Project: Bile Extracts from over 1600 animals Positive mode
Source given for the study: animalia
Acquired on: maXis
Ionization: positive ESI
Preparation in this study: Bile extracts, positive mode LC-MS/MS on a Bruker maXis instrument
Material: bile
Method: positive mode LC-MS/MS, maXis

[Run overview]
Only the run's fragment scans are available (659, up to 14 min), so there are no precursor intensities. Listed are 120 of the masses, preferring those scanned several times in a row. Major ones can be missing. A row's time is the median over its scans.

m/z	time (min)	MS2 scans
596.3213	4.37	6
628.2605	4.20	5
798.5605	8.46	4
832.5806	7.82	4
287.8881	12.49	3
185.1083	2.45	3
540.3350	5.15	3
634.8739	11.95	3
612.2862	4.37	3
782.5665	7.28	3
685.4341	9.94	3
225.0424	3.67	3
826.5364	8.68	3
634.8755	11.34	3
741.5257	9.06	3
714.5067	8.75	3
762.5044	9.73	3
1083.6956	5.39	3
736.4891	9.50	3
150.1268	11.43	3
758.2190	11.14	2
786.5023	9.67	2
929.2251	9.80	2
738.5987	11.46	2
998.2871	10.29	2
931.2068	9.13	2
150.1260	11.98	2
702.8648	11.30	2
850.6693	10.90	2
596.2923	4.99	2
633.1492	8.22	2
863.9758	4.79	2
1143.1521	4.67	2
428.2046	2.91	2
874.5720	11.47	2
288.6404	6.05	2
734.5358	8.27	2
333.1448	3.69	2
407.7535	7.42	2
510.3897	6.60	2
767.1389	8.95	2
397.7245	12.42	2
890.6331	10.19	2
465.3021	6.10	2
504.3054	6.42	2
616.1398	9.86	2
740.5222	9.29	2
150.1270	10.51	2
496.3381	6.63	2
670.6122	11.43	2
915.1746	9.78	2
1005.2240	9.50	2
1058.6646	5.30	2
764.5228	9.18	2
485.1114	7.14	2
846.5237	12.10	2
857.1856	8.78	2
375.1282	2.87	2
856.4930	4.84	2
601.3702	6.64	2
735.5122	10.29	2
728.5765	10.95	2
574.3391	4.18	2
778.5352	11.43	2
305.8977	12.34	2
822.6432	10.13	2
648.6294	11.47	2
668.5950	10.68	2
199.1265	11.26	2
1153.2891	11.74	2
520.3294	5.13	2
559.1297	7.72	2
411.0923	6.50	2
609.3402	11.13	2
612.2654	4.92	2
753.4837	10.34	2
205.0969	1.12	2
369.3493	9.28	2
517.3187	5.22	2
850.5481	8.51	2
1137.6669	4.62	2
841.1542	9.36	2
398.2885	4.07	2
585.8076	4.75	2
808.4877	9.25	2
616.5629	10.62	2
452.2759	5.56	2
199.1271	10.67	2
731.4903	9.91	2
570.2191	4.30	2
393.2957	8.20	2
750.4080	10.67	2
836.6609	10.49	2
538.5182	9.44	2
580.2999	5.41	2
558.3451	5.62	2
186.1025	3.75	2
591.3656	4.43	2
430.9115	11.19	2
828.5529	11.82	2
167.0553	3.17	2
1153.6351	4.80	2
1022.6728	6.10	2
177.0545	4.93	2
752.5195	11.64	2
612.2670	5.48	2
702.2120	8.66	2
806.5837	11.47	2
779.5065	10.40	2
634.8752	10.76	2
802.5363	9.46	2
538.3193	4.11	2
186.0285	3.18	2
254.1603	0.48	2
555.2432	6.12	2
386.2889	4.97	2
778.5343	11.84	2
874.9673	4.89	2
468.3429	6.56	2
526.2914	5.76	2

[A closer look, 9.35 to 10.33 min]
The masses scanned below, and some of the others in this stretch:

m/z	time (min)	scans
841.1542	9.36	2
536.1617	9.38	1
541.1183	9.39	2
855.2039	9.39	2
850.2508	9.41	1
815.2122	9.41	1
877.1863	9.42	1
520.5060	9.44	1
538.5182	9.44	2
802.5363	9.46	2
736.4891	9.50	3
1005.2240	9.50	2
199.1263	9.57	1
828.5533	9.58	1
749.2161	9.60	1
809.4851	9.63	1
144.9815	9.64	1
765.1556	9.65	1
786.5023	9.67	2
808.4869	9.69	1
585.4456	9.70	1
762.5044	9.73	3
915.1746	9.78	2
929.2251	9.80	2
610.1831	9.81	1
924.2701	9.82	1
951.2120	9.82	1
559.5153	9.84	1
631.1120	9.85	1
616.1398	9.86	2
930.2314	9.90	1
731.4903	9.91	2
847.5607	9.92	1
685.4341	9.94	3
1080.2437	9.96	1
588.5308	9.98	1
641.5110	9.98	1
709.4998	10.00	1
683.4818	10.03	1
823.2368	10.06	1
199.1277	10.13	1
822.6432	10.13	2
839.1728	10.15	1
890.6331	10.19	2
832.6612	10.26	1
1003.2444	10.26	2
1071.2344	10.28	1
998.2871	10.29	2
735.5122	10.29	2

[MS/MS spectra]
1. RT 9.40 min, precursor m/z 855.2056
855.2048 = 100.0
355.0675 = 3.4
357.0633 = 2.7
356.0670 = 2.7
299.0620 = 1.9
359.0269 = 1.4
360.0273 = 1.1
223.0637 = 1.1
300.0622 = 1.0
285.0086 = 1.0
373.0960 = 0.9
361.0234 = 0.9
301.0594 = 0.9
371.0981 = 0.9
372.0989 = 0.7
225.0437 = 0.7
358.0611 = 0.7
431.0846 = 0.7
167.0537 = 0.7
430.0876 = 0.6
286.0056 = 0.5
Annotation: Reads as siloxane background ion. (p = 0.61)

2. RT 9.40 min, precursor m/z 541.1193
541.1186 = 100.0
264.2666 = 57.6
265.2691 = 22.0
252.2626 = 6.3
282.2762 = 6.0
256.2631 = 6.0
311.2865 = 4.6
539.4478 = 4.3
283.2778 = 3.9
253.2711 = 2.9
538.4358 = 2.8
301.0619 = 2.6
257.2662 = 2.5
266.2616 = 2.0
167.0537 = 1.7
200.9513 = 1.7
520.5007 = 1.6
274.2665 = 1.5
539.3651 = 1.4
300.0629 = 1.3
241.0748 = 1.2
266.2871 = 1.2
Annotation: Reads as siloxane background ion. This scan alone may not settle the call. (p = 0.93)

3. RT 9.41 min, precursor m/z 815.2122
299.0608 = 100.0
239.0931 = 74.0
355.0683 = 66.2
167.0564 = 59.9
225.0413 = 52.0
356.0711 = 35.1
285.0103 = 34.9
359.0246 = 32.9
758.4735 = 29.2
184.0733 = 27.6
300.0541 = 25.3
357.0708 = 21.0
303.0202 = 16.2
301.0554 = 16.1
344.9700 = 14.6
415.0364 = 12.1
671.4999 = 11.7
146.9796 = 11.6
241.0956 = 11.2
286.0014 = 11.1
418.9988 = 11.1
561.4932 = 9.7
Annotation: Reads as siloxane background ion. (p = 0.95)

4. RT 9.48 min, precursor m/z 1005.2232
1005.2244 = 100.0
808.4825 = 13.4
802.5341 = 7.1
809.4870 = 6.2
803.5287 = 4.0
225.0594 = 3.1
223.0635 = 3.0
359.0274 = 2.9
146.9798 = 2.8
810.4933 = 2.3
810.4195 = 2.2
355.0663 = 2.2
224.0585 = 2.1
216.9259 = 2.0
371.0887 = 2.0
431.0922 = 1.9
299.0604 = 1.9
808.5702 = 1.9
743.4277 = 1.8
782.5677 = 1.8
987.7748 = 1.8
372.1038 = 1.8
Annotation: Reads as siloxane background ion. This scan alone may not settle the call. (p = 0.92)

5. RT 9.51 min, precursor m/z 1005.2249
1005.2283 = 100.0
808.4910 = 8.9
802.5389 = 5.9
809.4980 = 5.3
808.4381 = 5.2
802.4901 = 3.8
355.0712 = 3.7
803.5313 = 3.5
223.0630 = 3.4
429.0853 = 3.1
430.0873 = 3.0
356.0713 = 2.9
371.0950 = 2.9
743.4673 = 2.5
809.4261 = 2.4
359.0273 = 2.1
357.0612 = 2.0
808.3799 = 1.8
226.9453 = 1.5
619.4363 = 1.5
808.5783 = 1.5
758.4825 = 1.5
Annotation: Reads as siloxane background ion. This scan alone may not settle the call. (p = 0.93)

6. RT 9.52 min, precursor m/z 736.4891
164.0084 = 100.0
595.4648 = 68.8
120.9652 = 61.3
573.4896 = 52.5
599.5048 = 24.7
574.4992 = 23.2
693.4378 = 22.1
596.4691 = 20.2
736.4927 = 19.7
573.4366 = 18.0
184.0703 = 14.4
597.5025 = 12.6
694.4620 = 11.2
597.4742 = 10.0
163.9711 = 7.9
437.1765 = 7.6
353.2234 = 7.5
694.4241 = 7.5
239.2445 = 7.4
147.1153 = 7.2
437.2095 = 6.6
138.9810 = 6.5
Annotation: Precursor loses C2H8NO4P to 595.4648. Peaks explained: 693.4378 C37H67NaO8P+, 573.4896 C37H65O4+, 164.0084 C2H8NNaO4P+, 163.9711 CH4NNaO5P+. Best ion formula, uncertain: C39H72NNaO8P+. (p = 0.76) Likely class: Glycerophospholipids.

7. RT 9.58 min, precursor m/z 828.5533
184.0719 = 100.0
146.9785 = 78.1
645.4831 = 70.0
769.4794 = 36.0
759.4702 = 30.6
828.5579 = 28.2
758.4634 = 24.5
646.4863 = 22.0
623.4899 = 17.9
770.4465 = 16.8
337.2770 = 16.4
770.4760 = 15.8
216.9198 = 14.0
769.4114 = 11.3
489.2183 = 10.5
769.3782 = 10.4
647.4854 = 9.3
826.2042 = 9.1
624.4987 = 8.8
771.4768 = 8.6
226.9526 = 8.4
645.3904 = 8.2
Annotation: Precursor loses C3H9N to 769.4794. Peaks explained: 770.4760 C42H70NNaO8P+, 769.4794 C43H71NaO8P+, 758.4634 C41H70NNaO8P+. Best ion formula, uncertain: C46H80NNaO8P+. (p = 0.56)

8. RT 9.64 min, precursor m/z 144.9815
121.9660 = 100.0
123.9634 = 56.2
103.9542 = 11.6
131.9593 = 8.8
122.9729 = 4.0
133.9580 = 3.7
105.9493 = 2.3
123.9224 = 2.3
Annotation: Reads as inorganic or metal-containing ion. (p = 0.80)

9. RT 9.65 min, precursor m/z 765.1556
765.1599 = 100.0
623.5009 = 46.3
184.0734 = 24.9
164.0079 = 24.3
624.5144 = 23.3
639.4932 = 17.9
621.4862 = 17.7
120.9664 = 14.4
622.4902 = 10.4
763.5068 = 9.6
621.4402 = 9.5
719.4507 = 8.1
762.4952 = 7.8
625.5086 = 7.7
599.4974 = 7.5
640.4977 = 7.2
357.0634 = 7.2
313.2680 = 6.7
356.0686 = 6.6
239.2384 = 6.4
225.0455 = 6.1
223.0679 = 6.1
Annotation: Reads as siloxane background ion. This scan alone may not settle the call. (p = 0.90)

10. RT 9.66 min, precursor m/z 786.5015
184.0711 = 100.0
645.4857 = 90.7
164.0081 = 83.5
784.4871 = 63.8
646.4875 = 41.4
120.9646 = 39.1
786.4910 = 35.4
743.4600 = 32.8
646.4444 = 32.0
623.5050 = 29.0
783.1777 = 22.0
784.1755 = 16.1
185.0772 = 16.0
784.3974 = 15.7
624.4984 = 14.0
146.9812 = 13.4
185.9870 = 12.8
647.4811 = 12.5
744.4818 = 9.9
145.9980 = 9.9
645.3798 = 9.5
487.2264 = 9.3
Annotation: Precursor loses C2H8NO4P to 645.4857. Best ion formula, uncertain: C43H74NNaO8P+. (p = 0.59)

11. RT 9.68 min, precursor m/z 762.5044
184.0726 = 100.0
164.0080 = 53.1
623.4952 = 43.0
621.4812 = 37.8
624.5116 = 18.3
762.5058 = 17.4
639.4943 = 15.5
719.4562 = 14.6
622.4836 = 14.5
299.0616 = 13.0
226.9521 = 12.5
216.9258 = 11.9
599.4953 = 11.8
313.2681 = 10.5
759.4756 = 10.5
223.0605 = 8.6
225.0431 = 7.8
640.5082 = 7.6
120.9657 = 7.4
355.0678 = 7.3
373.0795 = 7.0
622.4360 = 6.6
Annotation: Precursor loses C2H8NO4P to 621.4812. Best ion formula, uncertain: C41H74NNaO8P+. (p = 0.64) Likely class: Glycerophospholipids.

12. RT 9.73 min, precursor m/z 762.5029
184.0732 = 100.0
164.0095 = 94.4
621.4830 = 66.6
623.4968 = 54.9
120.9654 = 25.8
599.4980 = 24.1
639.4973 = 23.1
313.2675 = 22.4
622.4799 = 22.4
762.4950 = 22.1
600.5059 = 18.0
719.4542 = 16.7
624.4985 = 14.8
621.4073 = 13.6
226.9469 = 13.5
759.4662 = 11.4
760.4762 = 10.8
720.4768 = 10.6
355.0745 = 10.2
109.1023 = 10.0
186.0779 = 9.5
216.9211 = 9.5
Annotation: Precursor loses C2H8NO4P to 621.4830. Best ion formula, uncertain: C41H74NNaO8P+. This scan alone may not settle the call. (p = 0.90)

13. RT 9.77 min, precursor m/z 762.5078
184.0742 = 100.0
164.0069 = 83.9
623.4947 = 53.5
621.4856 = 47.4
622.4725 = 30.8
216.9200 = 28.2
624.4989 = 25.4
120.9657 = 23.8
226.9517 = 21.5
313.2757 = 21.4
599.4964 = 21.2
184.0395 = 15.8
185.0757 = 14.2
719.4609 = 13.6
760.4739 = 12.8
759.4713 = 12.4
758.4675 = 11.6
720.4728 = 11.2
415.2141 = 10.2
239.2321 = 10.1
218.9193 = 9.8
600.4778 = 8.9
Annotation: Precursor loses C2H8NO4P to 621.4856. Fragment formulas: 719.4609 C41H68O8P+, 184.0395 C11H6NO2+. Best ion formula, uncertain: C43H73NO8P+. (p = 0.59)

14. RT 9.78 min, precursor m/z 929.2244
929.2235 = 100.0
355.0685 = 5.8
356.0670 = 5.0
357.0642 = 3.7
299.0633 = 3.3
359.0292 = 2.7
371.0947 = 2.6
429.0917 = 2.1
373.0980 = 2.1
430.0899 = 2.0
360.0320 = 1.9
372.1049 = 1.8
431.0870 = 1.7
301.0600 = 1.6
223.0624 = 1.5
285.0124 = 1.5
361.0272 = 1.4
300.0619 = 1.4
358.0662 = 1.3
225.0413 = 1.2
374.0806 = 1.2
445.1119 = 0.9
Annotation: Reads as siloxane background ion. (p = 0.95)

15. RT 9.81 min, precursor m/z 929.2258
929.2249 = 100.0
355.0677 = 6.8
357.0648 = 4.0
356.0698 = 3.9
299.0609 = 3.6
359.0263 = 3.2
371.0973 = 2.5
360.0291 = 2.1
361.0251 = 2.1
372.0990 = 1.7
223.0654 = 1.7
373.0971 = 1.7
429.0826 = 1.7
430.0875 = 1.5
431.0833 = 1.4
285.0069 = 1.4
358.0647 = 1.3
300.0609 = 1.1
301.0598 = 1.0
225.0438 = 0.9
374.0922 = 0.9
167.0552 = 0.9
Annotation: Reads as siloxane background ion. (p = 0.95)

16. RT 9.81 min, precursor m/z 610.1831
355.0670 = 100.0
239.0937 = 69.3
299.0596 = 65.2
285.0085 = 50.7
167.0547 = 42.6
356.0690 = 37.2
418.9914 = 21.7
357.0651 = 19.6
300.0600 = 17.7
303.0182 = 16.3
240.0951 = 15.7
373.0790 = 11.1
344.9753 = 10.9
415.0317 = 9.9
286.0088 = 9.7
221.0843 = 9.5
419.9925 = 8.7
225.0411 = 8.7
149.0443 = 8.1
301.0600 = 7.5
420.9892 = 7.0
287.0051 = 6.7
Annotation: Reads as siloxane background ion. (p = 0.95)

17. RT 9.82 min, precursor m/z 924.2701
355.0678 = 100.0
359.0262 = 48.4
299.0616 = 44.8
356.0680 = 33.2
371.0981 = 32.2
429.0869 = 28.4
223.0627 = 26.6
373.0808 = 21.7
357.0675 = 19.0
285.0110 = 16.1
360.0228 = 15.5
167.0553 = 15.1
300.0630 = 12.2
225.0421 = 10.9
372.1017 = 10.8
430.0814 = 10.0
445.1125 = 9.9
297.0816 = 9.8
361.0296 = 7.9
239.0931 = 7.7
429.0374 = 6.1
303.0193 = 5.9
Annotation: Reads as siloxane background ion. (p = 0.95)

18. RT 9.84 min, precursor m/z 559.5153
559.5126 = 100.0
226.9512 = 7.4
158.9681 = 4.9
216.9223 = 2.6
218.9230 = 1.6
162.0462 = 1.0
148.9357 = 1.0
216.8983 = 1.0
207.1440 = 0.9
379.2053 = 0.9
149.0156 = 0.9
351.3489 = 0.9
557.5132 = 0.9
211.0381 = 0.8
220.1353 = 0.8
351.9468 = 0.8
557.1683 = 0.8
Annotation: Reads as inorganic or metal-containing ion. (p = 0.80)

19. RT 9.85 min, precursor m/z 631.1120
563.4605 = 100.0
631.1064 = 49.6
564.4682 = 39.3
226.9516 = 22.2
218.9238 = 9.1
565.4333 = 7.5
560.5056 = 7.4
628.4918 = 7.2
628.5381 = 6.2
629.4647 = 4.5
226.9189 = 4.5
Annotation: Reads as inorganic or metal-containing ion. This scan alone may not settle the call. (p = 0.77)

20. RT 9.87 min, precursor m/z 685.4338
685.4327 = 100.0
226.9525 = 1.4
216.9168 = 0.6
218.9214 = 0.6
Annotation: Ion formula C42H63NaO4P+; adduct and structure open. Another ion of the same compound would help confirm this.

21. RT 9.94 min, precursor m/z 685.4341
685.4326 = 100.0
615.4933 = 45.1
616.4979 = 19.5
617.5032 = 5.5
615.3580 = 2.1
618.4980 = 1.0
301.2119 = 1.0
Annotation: Ion formula C42H63NaO4P+; adduct and structure open. Another ion of the same compound would help confirm this.

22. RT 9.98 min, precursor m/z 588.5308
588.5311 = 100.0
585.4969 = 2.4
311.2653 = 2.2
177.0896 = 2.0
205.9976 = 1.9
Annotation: Best ion formula, uncertain: C38H70NO3+. This scan alone may not settle the call.

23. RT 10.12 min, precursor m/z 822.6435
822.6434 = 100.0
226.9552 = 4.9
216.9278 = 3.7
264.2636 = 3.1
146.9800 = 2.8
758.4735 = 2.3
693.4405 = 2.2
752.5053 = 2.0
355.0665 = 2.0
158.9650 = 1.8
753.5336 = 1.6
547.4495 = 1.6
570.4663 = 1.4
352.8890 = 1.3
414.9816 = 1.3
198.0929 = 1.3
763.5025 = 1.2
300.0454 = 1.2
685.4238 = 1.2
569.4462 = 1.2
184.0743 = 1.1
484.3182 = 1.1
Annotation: Best ion formula, uncertain: C46H89NNaO9+. This scan alone may not settle the call.

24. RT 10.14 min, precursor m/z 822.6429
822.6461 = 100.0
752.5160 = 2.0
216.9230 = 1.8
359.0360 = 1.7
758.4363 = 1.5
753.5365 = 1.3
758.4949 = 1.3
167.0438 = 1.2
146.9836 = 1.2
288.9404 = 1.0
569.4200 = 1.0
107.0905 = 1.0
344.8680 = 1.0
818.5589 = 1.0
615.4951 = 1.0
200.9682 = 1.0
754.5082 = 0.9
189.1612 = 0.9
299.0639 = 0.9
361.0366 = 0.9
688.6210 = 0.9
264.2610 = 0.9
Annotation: Best ion formula, uncertain: C46H89NNaO9+. This scan alone may not settle the call.

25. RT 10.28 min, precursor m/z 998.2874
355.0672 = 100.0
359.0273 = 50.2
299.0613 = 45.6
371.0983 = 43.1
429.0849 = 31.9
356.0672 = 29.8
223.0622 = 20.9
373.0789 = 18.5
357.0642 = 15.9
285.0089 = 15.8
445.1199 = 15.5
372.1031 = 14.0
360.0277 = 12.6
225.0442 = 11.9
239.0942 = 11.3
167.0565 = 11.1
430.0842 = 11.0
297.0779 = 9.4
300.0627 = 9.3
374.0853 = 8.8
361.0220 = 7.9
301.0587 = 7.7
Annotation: Reads as siloxane background ion. (p = 0.95)

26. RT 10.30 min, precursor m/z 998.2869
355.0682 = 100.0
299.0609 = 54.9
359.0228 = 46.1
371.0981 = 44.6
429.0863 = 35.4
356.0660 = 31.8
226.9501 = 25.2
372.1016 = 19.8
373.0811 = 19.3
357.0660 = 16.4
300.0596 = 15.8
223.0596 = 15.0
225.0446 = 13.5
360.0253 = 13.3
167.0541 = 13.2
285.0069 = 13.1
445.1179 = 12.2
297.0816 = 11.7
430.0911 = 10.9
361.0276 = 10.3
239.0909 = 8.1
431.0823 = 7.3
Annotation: Reads as siloxane background ion. (p = 0.95)

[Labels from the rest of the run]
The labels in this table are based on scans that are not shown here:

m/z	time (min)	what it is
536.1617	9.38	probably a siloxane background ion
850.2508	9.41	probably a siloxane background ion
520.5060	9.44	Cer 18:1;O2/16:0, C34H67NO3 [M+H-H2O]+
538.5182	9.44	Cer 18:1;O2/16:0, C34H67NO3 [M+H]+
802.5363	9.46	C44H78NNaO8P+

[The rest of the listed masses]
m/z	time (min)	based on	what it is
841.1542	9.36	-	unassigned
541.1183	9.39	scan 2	probably a siloxane background ion
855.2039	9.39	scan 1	probably a siloxane background ion
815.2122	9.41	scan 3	probably a siloxane background ion
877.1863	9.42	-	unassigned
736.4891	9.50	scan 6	tentatively C39H72NNaO8P+
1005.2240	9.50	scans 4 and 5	probably a siloxane background ion
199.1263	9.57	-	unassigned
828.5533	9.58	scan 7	tentatively C46H80NNaO8P+
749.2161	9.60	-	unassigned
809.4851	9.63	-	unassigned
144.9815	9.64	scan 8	probably an inorganic or metal-containing ion
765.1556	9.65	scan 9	probably a siloxane background ion
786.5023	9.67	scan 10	tentatively C43H74NNaO8P+
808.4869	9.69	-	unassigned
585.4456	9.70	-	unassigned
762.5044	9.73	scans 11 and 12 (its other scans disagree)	tentatively C41H74NNaO8P+
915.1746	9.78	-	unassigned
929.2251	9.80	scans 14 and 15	probably a siloxane background ion
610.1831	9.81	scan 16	probably a siloxane background ion
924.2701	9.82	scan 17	probably a siloxane background ion
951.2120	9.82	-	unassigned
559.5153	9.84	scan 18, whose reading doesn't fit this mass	unassigned
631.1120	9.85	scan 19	probably an inorganic or metal-containing ion
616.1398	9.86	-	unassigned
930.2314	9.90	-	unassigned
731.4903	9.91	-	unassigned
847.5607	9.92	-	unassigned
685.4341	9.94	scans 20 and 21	probably C42H63NaO4P+
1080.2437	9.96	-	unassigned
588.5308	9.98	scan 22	tentatively C38H70NO3+
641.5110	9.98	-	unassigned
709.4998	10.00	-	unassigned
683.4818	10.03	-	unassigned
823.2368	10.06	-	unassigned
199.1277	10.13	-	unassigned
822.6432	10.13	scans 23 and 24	tentatively C46H89NNaO9+
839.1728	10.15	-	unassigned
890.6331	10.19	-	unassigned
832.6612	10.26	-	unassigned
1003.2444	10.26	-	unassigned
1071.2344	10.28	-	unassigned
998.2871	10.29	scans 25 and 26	probably a siloxane background ion
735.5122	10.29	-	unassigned